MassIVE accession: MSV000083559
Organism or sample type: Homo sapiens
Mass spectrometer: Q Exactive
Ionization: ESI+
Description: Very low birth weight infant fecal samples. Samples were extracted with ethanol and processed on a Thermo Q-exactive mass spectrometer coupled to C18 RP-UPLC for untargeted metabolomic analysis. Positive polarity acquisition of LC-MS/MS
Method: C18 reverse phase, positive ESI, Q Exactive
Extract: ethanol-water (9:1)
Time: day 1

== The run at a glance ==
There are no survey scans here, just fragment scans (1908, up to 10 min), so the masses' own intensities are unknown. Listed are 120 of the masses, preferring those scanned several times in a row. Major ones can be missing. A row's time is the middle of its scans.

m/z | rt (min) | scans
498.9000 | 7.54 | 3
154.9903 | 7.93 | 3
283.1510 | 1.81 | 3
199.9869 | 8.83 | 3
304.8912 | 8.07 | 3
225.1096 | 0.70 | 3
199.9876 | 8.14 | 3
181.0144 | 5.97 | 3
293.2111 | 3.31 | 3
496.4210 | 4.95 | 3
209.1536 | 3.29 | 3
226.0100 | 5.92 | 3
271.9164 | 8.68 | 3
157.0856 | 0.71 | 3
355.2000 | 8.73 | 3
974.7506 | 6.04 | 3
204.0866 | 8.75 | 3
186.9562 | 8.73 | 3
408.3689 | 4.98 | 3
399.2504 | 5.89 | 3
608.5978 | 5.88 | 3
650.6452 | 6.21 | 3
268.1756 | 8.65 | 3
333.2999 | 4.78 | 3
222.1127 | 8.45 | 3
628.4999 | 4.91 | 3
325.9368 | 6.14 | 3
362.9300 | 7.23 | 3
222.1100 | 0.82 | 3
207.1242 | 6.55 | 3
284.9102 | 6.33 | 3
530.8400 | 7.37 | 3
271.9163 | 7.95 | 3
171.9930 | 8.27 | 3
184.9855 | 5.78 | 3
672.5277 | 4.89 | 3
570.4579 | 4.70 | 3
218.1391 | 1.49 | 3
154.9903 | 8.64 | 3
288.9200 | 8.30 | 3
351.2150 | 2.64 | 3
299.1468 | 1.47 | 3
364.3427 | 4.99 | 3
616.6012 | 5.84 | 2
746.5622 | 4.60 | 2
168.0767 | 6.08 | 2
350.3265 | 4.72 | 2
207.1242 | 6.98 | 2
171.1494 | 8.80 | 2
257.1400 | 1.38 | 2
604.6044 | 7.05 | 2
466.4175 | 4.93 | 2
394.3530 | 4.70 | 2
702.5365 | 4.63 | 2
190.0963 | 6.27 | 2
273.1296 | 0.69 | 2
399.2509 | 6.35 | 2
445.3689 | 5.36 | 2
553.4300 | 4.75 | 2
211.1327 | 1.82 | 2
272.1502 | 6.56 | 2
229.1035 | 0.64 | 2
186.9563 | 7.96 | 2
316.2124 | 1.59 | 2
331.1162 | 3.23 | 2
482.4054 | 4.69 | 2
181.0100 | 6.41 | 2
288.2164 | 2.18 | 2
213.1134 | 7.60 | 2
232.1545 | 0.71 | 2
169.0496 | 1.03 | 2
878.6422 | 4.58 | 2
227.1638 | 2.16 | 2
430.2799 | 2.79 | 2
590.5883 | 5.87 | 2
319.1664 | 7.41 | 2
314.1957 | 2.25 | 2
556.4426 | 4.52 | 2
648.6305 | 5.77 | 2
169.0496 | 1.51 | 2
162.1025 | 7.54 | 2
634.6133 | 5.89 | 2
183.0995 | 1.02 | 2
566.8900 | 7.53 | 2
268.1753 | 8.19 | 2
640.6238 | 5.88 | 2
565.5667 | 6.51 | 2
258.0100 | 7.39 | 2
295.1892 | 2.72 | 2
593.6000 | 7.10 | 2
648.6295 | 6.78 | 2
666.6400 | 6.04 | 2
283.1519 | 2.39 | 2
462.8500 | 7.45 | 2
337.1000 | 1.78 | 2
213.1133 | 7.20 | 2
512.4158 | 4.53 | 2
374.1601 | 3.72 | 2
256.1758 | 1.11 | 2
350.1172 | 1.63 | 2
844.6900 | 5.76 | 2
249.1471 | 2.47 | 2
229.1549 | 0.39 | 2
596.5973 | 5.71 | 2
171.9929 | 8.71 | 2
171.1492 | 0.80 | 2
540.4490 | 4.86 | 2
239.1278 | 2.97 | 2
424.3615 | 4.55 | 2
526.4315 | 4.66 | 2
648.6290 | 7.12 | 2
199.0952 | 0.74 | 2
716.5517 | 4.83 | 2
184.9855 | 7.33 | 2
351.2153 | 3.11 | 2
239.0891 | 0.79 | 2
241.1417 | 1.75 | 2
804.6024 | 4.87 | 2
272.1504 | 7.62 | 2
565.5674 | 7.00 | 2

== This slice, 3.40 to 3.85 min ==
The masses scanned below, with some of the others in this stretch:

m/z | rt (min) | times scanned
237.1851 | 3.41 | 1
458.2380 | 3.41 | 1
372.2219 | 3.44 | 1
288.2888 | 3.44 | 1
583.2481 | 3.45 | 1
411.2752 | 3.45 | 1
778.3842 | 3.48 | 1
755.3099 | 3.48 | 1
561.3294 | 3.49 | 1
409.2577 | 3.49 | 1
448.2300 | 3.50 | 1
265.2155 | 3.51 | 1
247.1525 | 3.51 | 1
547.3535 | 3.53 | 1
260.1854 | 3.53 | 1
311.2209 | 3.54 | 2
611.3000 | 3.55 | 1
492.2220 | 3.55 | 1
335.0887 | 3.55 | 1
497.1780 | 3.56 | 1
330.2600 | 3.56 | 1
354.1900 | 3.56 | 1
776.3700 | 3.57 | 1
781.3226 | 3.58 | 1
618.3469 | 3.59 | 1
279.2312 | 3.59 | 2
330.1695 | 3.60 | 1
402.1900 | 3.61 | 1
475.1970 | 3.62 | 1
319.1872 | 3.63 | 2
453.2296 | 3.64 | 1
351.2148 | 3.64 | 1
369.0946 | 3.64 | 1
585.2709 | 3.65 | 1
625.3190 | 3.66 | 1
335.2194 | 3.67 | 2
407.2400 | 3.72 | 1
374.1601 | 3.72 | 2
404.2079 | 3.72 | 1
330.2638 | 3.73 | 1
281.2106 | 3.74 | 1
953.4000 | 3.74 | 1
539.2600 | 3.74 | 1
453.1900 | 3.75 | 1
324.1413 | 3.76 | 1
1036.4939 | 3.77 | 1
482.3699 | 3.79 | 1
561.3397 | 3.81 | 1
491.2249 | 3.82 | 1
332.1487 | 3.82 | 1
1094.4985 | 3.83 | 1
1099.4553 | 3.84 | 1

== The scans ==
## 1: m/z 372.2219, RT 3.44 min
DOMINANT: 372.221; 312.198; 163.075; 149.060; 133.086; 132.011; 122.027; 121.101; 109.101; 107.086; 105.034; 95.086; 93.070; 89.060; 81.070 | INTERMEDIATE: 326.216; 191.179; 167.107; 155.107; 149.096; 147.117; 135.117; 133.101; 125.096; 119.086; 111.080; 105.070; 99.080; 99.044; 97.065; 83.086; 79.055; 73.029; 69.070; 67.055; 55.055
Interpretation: Likely formula C19H33NO4S ([M+H]+, ion C19H34NO4S+). Estimated probability 0.81.
Peak assignments:
372.221 C19H34NO4S+ precursor
326.216 C18H32NO2S+
312.198 C17H30NO2S+
191.179 C14H23+
167.107 C10H15O2+
163.075 C10H11O2+
155.107 C9H15O2+
149.096 C10H13O+
149.060 C9H9O2+
147.117 C11H15+
135.117 C10H15+
133.101 C10H13+
132.011 C4H6NO2S+
125.096 C8H13O+
122.027 C3H8NO2S+
121.101 C9H13+
119.086 C9H11+
111.080 C7H11O+
109.101 C8H13+
107.086 C8H11+
105.070 C8H9+
105.034 C7H5O+
99.080 C6H11O+
99.044 C5H7O2+
97.065 C6H9O+
95.086 C7H11+
93.070 C7H9+
83.086 C6H11+
81.070 C6H9+
79.055 C6H7+
73.029 C3H5O2+
69.070 C5H9+
67.055 C5H7+
55.055 C4H7+

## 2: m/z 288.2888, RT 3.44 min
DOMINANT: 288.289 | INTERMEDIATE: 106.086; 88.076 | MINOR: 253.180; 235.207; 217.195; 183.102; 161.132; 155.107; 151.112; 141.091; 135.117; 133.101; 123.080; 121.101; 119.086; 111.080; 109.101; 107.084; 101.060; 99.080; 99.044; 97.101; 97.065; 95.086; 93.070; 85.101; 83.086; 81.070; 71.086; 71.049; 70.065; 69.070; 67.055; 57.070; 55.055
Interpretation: Best ion formula, uncertain: C17H38NO2+. A better scan would help confirm this. Estimated probability 0.88.
Peak assignments:
288.289 C17H38NO2+ precursor
135.117 C10H15+
121.101 C9H13+
111.080 C7H11O+
109.101 C8H13+
101.060 C5H9O2+
99.080 C6H11O+
97.101 C7H13+
97.065 C6H9O+
95.086 C7H11+
93.070 C7H9+
85.101 C6H13+
83.086 C6H11+
81.070 C6H9+
71.086 C5H11+
71.049 C4H7O+
69.070 C5H9+
67.055 C5H7+
57.070 C4H9+
55.055 C4H7+

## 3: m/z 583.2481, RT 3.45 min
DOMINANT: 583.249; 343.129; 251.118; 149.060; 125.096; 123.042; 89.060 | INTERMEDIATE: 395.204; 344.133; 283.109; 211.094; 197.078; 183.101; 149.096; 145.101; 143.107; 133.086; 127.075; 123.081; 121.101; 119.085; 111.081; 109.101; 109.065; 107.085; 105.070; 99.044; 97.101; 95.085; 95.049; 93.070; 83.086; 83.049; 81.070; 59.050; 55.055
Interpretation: By mass alone: 145.101 C11H13+, 121.101 C9H13+, 119.085 C9H11+, 111.081 C7H11O+, 109.101 C8H13+, 109.065 C7H9O+, 107.085 C8H11+, 105.070 C8H9+, 97.101 C7H13+, 95.085 C7H11+, 95.049 C6H7O+, 93.070 C7H9+, 89.060 C4H9O2+, 83.086 C6H11+, 81.070 C6H9+, 59.050 C3H7O+, 55.055 C4H7+. Formula: undetermined. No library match.

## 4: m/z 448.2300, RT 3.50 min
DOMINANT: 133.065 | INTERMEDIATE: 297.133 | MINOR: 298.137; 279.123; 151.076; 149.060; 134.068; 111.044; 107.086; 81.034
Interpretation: Likely formula C24H30O7 ([M+NH4]+, ion C24H34NO7+). Estimated probability 0.87.
Peak assignments:
297.133 C15H21O6+
279.123 C15H19O5+
151.076 C9H11O2+
149.060 C9H9O2+
133.065 C9H9O+
111.044 C6H7O2+
107.086 C8H11+
81.034 C5H5O+

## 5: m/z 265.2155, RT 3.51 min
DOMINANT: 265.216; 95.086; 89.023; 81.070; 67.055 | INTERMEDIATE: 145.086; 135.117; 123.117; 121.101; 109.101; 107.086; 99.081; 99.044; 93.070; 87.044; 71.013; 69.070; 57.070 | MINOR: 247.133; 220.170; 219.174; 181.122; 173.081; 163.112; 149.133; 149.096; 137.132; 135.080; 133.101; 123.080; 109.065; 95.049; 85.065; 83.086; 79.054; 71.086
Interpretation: Composition C17H29O2+; not identified further. Estimated probability 1.00.
Peak assignments:
265.216 C17H29O2+ precursor
219.174 C15H23O+
181.122 C11H17O2+
163.112 C11H15O+
149.133 C11H17+
149.096 C10H13O+
137.132 C10H17+
135.117 C10H15+
135.080 C9H11O+
133.101 C10H13+
123.117 C9H15+
123.080 C8H11O+
121.101 C9H13+
109.101 C8H13+
109.065 C7H9O+
107.086 C8H11+
99.081 C6H11O+
99.044 C5H7O2+
95.086 C7H11+
95.049 C6H7O+
93.070 C7H9+
87.044 C4H7O2+
85.065 C5H9O+
83.086 C6H11+
81.070 C6H9+
79.054 C6H7+
71.086 C5H11+
71.013 C3H3O2+
69.070 C5H9+
67.055 C5H7+
57.070 C4H9+

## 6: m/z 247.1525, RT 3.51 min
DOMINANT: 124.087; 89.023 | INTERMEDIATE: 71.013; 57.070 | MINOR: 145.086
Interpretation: Tentatively dibutyl (s)-malate, CCCCOC(=O)CC(O)C(=O)OCCCC (C12H22O5, [M+H]+). Estimated probability 0.67. Likely class: Hydroxy acids and derivatives.
Structure candidates for C12H22O5 [M+H]+, most likely first:
dibutyl (s)-malate, CCCCOC(=O)CC(O)C(=O)OCCCC (0.67)
none of these (0.33)
Peak assignments:
145.086 C7H13O3+
89.023 C3H5O3+
71.013 C3H3O2+
57.070 C4H9+

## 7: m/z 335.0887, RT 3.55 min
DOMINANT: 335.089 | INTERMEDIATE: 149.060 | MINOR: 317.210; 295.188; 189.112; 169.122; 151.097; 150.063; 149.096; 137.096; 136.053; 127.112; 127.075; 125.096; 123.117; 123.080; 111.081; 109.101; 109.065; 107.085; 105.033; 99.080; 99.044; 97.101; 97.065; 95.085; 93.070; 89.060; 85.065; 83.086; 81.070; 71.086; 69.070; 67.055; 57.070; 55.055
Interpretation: Likely formula C18H16O5 ([M+Na]+, ion C18H16NaO5+). Another ion of the same compound would help confirm this. Estimated probability 0.79.
Peak assignments:
335.089 C18H16NaO5+ precursor
149.096 C10H13O+
149.060 C9H9O2+
127.075 C7H11O2+
123.080 C8H11O+
111.081 C7H11O+
109.065 C7H9O+
107.085 C8H11+
105.033 C7H5O+
99.080 C6H11O+
99.044 C5H7O2+
97.065 C6H9O+
95.085 C7H11+
93.070 C7H9+
85.065 C5H9O+
83.086 C6H11+
81.070 C6H9+
69.070 C5H9+
67.055 C5H7+
57.070 C4H9+
55.055 C4H7+

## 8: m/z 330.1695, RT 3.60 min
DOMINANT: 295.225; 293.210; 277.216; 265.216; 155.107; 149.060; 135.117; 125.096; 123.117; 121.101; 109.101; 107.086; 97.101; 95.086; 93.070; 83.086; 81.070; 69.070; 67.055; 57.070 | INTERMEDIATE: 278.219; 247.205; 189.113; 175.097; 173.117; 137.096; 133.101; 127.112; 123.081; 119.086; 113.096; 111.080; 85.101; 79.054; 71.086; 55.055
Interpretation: By mass alone: 135.117 C10H15+, 133.101 C10H13+, 123.117 C9H15+, 121.101 C9H13+, 119.086 C9H11+, 109.101 C8H13+, 107.086 C8H11+, 97.101 C7H13+, 95.086 C7H11+, 93.070 C7H9+, 85.101 C6H13+, 83.086 C6H11+, 81.070 C6H9+, 79.054 C6H7+, 71.086 C5H11+, 69.070 C5H9+, 67.055 C5H7+, 57.070 C4H9+, 55.055 C4H7+. Formula: undetermined. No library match.

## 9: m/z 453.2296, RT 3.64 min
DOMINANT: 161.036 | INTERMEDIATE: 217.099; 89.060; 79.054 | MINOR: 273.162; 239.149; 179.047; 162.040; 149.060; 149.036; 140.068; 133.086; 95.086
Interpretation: By mass alone: 89.060 C4H9O2+, 79.054 C6H7+. Formula: undetermined. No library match.

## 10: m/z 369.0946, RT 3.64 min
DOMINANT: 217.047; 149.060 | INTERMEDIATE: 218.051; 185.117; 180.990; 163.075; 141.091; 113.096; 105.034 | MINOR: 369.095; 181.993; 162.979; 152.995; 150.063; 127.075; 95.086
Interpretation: Likely formula C18H18O7 ([M+Na]+, ion C18H18NaO7+). Another ion of the same compound would help confirm this. Estimated probability 0.90.
Peak assignments:
369.095 C18H18NaO7+ precursor
217.047 C10H10NaO4+
163.075 C10H11O2+
149.060 C9H9O2+
141.091 C8H13O2+
127.075 C7H11O2+
113.096 C7H13O+
105.034 C7H5O+
95.086 C7H11+

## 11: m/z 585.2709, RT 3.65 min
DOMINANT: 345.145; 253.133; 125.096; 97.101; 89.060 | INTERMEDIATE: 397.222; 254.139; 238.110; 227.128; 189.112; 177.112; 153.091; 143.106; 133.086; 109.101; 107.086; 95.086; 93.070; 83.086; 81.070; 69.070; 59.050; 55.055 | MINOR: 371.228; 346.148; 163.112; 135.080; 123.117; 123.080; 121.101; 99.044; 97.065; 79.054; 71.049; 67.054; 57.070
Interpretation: Likely formula C33H36N4O6 ([M+H]+, ion C33H37N4O6+). A better scan would help confirm this. Estimated probability 0.86.
Structure candidates for C33H36N4O6 [M+H]+, most likely first:
C=CC1=C(C)C(=Cc2[nH]c(Cc3[nH]c(C=C4NC(=O)C(C)=C4CCC(=O)O)c(CCC(=O)O)c3C)c(C)c2C=C)NC1=O (0.12)
C=CC1=C(C)C(=O)NC1=Cc1[nH]c(Cc2[nH]c(C=C3NC(=O)C(C)=C3CCC(=O)O)c(CCC(=O)O)c2C)c(C=C)c1C (0.06)
C=C=c1c(C)c(O)[nH]c1=Cc1[nH]c(Cc2[nH]c(C=c3[nH]c(O)c(C)c3=CCC(=O)O)c(CCC(=O)O)c2C)c(C)c1C=C (0.04)
none of these (0.78)
Peak assignments:
397.222 C22H29N4O3+
345.145 C18H21N2O5+
253.133 C16H17N2O+
238.110 C15H14N2O+•
189.112 C9H17O4+
163.112 C11H15O+
153.091 C9H13O2+
143.106 C8H15O2+
135.080 C9H11O+
125.096 C8H13O+
123.117 C9H15+
123.080 C8H11O+
121.101 C9H13+
109.101 C8H13+
107.086 C8H11+
99.044 C5H7O2+
97.101 C7H13+
97.065 C6H9O+
95.086 C7H11+
93.070 C7H9+
83.086 C6H11+
81.070 C6H9+
79.054 C6H7+
71.049 C4H7O+
69.070 C5H9+
67.054 C5H7+
59.050 C3H7O+
57.070 C4H9+
55.055 C4H7+

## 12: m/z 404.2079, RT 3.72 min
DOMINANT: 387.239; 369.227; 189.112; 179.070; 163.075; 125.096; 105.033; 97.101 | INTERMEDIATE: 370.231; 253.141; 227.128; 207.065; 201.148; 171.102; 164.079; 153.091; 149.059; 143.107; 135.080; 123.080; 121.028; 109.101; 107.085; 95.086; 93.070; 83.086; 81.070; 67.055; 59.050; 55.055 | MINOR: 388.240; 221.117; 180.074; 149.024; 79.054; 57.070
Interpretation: Best ion formula, uncertain: C22H30NO6+. A better scan would help confirm this. Estimated probability 0.70.
Peak assignments:
227.128 C12H19O4+
221.117 C13H17O3+
207.065 C11H11O4+
201.148 C11H21O3+
189.112 C9H17O4+
179.070 C10H11O3+
171.102 C9H15O3+
163.075 C10H11O2+
153.091 C9H13O2+
149.059 C9H9O2+
149.024 C8H5O3+
143.107 C8H15O2+
135.080 C9H11O+
125.096 C8H13O+
123.080 C8H11O+
121.028 C7H5O2+
109.101 C8H13+
107.085 C8H11+
105.033 C7H5O+
97.101 C7H13+
95.086 C7H11+
93.070 C7H9+
83.086 C6H11+
81.070 C6H9+
79.054 C6H7+
67.055 C5H7+
59.050 C3H7O+
57.070 C4H9+
55.055 C4H7+

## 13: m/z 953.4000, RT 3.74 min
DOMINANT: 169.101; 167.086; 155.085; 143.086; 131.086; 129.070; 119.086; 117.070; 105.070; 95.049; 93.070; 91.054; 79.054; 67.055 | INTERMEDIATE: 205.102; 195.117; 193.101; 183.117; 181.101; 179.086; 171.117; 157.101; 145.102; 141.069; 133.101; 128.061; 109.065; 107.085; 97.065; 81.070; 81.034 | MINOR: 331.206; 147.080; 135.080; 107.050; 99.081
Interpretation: By mass alone: 171.117 C13H15+, 169.101 C13H13+, 157.101 C12H13+, 155.085 C12H11+, 145.102 C11H13+, 143.086 C11H11+, 141.069 C11H9+, 133.101 C10H13+, 131.086 C10H11+, 129.070 C10H9+, 119.086 C9H11+, 117.070 C9H9+, 107.085 C8H11+, 107.050 C7H7O+, 105.070 C8H9+, 99.081 C6H11O+, 93.070 C7H9+, 91.054 C7H7+, 81.070 C6H9+, 81.034 C5H5O+, 79.054 C6H7+, 67.055 C5H7+. Formula: undetermined. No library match.

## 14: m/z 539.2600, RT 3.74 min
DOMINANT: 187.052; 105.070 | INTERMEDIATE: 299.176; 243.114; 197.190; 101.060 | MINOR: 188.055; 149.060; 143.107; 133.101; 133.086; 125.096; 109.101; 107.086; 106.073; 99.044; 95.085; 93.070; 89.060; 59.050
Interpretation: By mass alone: 143.107 C8H15O2+, 133.086 C6H13O3+, 109.101 C8H13+, 107.086 C8H11+, 105.070 C8H9+, 95.085 C7H11+, 89.060 C4H9O2+. Formula: undetermined. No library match.

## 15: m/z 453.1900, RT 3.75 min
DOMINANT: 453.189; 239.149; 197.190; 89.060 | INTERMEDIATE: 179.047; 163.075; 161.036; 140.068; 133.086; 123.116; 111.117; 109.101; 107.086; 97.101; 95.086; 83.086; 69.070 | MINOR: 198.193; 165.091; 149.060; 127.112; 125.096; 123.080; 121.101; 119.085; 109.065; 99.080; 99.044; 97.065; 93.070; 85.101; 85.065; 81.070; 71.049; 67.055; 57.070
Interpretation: Likely formula C24H30O7 ([M+Na]+, ion C24H30NaO7+). Another ion of the same compound would help confirm this. Estimated probability 0.89.
Peak assignments:
453.189 C24H30NaO7+ precursor
239.149 C10H23O6+
197.190 C13H25O+
179.047 C11H8NaO+
165.091 C10H13O2+
163.075 C10H11O2+
149.060 C9H9O2+
127.112 C8H15O+
125.096 C8H13O+
123.116 C9H15+
123.080 C8H11O+
121.101 C9H13+
119.085 C9H11+
111.117 C8H15+
109.101 C8H13+
109.065 C7H9O+
107.086 C8H11+
99.080 C6H11O+
99.044 C5H7O2+
97.101 C7H13+
97.065 C6H9O+
95.086 C7H11+
93.070 C7H9+
85.101 C6H13+
85.065 C5H9O+
83.086 C6H11+
81.070 C6H9+
71.049 C4H7O+
69.070 C5H9+
67.055 C5H7+
57.070 C4H9+

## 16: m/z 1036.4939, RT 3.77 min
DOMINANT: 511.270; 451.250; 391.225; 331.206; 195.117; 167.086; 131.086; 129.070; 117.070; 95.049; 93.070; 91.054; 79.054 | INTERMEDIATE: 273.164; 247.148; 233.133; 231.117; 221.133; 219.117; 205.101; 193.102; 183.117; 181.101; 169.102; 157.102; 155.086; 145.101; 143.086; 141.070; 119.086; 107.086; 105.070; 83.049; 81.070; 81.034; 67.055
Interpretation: By mass alone: 169.102 C13H13+, 157.102 C12H13+, 155.086 C12H11+, 145.101 C11H13+, 143.086 C11H11+, 141.070 C11H9+, 131.086 C10H11+, 129.070 C10H9+, 119.086 C9H11+, 117.070 C9H9+, 107.086 C8H11+, 105.070 C8H9+, 93.070 C7H9+, 91.054 C7H7+, 81.070 C6H9+, 81.034 C5H5O+, 79.054 C6H7+, 67.055 C5H7+. Formula: undetermined. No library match.

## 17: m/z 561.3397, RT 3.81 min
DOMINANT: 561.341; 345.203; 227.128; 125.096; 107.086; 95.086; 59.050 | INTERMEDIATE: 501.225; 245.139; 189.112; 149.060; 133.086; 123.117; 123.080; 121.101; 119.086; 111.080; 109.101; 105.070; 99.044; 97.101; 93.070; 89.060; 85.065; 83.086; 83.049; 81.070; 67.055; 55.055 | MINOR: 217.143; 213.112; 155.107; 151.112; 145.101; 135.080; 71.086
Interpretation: Best ion formula, uncertain: C30H50NaO8+. Estimated probability 0.56.
Peak assignments:
561.341 C30H50NaO8+ precursor
345.203 C19H30NaO4+
245.139 C12H21O5+
227.128 C12H19O4+
217.143 C11H21O4+
213.112 C11H17O4+
189.112 C9H17O4+
155.107 C9H15O2+
151.112 C10H15O+
149.060 C9H9O2+
145.101 C11H13+
135.080 C9H11O+
125.096 C8H13O+
123.117 C9H15+
123.080 C8H11O+
121.101 C9H13+
119.086 C9H11+
111.080 C7H11O+
109.101 C8H13+
107.086 C8H11+
105.070 C8H9+
99.044 C5H7O2+
97.101 C7H13+
95.086 C7H11+
93.070 C7H9+
85.065 C5H9O+
83.086 C6H11+
83.049 C5H7O+
81.070 C6H9+
71.086 C5H11+
67.055 C5H7+
59.050 C3H7O+
55.055 C4H7+

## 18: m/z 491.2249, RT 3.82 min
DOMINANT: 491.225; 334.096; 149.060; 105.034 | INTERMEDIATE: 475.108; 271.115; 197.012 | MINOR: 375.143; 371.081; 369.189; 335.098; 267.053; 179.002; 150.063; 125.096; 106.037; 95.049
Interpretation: Likely formula C24H36O9 ([M+Na]+, ion C24H36NaO9+). Estimated probability 0.88. Likely class: Benzene and substituted derivatives. A better scan would help confirm this.
Peak assignments:
491.225 C24H36NaO9+ precursor
375.143 C18H24NaO7+
271.115 C11H20NaO6+
149.060 C9H9O2+
125.096 C8H13O+
105.034 C7H5O+
95.049 C6H7O+

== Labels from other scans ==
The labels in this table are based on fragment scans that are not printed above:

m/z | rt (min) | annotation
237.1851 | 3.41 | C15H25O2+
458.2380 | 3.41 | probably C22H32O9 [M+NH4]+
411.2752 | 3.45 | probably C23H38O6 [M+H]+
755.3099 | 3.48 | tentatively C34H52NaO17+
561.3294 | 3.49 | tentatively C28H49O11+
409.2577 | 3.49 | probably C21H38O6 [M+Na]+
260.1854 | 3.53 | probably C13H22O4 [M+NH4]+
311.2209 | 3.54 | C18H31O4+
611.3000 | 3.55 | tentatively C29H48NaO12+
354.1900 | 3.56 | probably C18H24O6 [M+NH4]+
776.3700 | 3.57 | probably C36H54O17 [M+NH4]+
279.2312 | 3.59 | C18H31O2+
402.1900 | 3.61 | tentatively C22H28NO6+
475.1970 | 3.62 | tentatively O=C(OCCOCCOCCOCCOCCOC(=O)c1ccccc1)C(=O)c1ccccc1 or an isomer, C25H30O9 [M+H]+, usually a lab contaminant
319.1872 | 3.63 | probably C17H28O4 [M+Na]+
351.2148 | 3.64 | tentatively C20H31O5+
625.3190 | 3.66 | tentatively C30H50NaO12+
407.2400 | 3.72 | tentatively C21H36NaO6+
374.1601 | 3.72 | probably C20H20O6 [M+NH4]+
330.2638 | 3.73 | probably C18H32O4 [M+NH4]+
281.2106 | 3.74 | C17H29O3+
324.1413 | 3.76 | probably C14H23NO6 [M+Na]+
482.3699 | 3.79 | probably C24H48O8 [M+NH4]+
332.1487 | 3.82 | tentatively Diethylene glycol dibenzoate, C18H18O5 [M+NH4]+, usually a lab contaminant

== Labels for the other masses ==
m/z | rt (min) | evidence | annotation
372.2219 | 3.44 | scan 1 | probably C19H33NO4S [M+H]+
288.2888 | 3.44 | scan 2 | tentatively C17H38NO2+
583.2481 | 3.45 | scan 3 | unlabelled
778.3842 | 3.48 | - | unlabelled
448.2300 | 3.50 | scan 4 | probably C24H30O7 [M+NH4]+
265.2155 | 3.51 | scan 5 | C17H29O2+
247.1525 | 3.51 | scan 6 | tentatively dibutyl (s)-malate, C12H22O5 [M+H]+, usually a lab contaminant
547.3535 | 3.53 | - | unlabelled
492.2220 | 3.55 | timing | probably [M+NH4]+ of the molecule that gives 475.1970 (C25H30O9), usually a lab contaminant
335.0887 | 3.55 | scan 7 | probably C18H16O5 [M+Na]+
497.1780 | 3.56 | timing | probably [M+Na]+ of the molecule that gives 475.1970 (C25H30O9), usually a lab contaminant
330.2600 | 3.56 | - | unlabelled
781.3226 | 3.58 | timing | probably [M+Na]+ of the molecule that gives 776.3700 (C36H54O17)
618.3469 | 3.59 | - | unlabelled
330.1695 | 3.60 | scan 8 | unlabelled
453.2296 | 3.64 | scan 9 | unlabelled
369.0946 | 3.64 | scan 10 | probably C18H18O7 [M+Na]+
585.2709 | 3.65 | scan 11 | probably C33H36N4O6 [M+H]+
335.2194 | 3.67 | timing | probably [M+Na]+ of the molecule that gives 330.2638 (C18H32O4)
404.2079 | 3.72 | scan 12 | tentatively C22H30NO6+
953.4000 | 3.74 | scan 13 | unlabelled
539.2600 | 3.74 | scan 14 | unlabelled
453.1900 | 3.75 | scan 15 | probably C24H30O7 [M+Na]+
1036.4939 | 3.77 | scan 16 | unlabelled
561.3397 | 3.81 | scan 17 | tentatively C30H50NaO8+
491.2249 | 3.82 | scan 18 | probably C24H36O9 [M+Na]+
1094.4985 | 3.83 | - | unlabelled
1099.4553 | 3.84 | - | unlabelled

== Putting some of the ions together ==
- At 3.57 min, 2 masses probably come from one molecule, C36H54O17: 776.3700 [M+NH4]+ and 781.3226 [M+Na]+.
- At 3.62 min, 3 masses probably come from one molecule, tentatively O=C(OCCOCCOCCOCCOCCOC(=O)c1ccccc1)C(=O)c1ccccc1 or an isomer (C25H30O9), usually a lab contaminant: 475.1970 [M+H]+, 497.1780 [M+Na]+ and 492.2220 [M+NH4]+.
- At 3.73 min, 2 masses probably come from one molecule, C18H32O4: 330.2638 [M+NH4]+ and 335.2194 [M+Na]+.